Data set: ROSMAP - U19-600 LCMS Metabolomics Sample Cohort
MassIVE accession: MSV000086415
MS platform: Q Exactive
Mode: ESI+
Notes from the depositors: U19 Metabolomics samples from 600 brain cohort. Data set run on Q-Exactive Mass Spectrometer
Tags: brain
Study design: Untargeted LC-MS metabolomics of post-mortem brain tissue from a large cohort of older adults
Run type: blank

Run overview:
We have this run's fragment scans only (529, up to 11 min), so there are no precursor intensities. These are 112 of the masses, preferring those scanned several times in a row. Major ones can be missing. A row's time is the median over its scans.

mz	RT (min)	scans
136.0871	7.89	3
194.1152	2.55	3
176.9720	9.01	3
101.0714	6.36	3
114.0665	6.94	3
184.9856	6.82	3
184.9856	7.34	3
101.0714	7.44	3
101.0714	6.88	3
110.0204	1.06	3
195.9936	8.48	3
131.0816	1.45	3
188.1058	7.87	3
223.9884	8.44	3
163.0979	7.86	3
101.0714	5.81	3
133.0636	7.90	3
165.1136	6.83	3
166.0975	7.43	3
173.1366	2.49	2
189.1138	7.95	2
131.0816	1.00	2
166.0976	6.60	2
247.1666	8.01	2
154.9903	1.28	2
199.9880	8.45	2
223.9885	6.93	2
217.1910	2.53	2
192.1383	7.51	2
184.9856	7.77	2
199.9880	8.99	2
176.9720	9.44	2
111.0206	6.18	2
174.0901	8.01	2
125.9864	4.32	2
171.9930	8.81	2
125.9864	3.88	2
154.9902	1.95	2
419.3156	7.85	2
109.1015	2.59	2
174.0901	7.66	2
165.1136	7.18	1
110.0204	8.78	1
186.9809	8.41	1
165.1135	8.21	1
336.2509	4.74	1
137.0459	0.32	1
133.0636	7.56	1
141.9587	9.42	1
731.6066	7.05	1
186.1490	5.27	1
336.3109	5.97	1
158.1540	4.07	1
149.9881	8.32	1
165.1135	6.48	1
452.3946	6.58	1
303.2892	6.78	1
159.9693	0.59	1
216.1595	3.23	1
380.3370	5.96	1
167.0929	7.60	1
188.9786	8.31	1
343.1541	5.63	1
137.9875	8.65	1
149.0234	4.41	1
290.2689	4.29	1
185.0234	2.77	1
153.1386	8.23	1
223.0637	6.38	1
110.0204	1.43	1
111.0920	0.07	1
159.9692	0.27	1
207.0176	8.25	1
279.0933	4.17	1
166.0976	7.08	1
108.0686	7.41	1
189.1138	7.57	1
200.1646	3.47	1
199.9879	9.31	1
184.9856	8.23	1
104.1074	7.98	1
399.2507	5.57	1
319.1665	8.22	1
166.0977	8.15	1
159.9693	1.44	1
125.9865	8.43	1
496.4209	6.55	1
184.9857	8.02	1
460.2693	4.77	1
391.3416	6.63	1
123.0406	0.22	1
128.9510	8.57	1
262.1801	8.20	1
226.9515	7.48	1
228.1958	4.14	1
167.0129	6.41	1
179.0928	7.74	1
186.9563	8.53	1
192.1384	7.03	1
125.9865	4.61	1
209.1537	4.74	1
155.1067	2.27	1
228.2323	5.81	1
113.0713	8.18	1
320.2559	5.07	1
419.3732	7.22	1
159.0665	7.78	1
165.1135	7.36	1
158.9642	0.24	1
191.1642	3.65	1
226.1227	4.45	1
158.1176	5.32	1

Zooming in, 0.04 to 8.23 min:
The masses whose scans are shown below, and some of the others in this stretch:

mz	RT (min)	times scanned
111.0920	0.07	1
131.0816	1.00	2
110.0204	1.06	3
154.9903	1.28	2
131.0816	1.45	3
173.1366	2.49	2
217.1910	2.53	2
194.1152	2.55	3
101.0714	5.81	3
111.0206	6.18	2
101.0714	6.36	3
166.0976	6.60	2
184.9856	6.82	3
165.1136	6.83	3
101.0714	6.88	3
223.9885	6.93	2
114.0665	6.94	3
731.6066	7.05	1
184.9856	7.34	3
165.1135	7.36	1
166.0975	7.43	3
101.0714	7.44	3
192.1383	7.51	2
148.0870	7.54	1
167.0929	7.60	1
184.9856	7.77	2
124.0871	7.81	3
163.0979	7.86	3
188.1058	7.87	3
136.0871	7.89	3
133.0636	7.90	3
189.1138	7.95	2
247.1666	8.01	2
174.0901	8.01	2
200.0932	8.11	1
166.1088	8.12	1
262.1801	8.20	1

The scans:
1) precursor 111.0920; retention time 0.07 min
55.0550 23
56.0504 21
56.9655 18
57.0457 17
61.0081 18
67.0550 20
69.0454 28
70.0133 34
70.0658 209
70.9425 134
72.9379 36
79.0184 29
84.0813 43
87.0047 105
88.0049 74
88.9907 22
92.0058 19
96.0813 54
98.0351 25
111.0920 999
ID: Neutral losses: HCN to 84.0813, C3H6 to 69.0454. Best ion formula, uncertain: C6H11N2+.

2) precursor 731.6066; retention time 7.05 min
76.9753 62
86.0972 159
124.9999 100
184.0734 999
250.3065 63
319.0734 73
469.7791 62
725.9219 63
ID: [M+H]+ of SM 36:1;O2, C41H83N2O6P (rule-based lipid annotation).

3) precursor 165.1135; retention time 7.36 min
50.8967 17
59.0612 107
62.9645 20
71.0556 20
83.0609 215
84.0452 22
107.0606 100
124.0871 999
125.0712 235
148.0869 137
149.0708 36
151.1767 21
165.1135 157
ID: The ion is C8H13N4+. Confidence 1.00.

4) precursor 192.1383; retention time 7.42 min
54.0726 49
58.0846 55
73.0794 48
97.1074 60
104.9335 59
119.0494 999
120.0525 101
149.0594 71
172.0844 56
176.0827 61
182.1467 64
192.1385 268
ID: The ion is C12H18NO+. Confidence 1.00. Class: Benzene and substituted derivatives.

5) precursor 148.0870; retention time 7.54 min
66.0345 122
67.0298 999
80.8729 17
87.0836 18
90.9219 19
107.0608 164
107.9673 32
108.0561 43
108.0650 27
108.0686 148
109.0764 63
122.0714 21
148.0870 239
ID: The ion is C8H10N3+. Confidence 1.00.

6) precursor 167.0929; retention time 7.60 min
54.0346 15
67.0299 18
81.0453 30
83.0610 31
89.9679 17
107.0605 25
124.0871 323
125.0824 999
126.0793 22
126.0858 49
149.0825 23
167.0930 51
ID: The ion is C7H11N4O+. Confidence 0.98. Class: Organonitrogen compounds.

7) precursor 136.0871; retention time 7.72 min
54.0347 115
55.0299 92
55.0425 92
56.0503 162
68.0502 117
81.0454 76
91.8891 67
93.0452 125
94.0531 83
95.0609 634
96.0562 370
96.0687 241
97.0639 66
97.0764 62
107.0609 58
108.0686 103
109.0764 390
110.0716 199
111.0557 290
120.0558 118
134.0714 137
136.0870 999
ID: The ion is C7H10N3+. Confidence 0.94.

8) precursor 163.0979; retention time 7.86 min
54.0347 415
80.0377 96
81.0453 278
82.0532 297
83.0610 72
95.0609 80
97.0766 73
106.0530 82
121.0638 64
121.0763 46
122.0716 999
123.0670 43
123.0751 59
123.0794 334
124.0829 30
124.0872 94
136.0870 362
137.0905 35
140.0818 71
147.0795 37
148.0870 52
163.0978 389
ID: The ion is C8H11N4+. Confidence 1.00.

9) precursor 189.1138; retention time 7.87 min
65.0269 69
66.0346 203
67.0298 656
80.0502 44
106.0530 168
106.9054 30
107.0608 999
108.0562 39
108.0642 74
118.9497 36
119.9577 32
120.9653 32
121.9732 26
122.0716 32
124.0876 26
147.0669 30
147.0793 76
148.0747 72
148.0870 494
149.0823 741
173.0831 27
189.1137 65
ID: The ion is C10H13N4+. Confidence 0.97.

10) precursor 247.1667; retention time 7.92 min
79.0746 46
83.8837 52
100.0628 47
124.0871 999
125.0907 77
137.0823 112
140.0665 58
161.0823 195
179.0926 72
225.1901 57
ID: The ion is C12H19N6+. Confidence 0.97.

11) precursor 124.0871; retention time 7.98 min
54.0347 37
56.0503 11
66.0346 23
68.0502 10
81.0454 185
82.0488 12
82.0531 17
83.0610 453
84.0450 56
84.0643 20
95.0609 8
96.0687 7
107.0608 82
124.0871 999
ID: The ion is C6H10N3+. Confidence 1.00.

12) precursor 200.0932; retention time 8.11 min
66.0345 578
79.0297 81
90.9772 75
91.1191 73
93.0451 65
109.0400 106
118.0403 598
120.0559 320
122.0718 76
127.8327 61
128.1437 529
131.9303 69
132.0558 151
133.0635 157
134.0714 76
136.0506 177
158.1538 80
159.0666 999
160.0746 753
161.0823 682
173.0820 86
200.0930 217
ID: Best ion formula, uncertain: C10H10N5+. This ion alone may not settle the call. Confidence 0.67.

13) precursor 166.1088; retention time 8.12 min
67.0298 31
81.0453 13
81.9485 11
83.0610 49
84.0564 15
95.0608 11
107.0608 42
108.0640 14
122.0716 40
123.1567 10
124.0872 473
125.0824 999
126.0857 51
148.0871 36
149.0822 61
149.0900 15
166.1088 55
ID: The ion is C7H12N5+. Confidence 1.00.

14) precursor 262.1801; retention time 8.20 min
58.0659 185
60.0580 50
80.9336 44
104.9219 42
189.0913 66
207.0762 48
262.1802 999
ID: The ion is C16H24NO2+. Confidence 0.96.
Structure candidates for C16H25NO3 [M+H-H2O]+, most likely first:
- Axomadol, COc1cccc(C2(O)CC(O)CCC2CN(C)C)c1: 28%
- other: 72%

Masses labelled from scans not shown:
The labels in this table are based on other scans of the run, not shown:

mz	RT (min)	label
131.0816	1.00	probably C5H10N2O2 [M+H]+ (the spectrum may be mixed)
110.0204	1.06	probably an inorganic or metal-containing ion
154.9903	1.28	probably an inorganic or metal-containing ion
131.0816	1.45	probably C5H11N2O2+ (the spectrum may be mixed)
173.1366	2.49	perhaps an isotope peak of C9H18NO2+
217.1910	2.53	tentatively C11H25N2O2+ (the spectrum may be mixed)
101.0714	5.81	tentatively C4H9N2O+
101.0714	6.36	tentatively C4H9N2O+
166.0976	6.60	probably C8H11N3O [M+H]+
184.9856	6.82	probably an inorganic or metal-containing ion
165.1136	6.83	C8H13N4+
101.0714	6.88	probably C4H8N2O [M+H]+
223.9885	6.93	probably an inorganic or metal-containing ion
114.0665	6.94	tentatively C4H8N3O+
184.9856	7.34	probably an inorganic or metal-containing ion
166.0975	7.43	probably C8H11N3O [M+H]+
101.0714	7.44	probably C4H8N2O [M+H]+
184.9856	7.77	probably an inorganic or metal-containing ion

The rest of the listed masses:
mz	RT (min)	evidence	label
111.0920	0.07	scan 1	tentatively C6H11N2+
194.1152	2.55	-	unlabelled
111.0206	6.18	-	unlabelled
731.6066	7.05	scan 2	SM 36:1;O2, C41H83N2O6P [M+H]+
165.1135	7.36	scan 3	C8H13N4+
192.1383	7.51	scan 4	C12H18NO+
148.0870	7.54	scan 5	C8H10N3+
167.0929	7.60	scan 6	C7H11N4O+
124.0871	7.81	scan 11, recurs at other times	C6H10N3+ (perhaps background, or a peak's tail)
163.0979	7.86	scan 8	C8H11N4+
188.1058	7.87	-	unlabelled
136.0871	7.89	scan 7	C7H10N3+
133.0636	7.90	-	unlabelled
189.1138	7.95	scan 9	C10H13N4+
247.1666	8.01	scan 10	C12H19N6+
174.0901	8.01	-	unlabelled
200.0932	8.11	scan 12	tentatively C10H10N5+
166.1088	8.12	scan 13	C7H12N5+
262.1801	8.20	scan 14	C16H24NO2+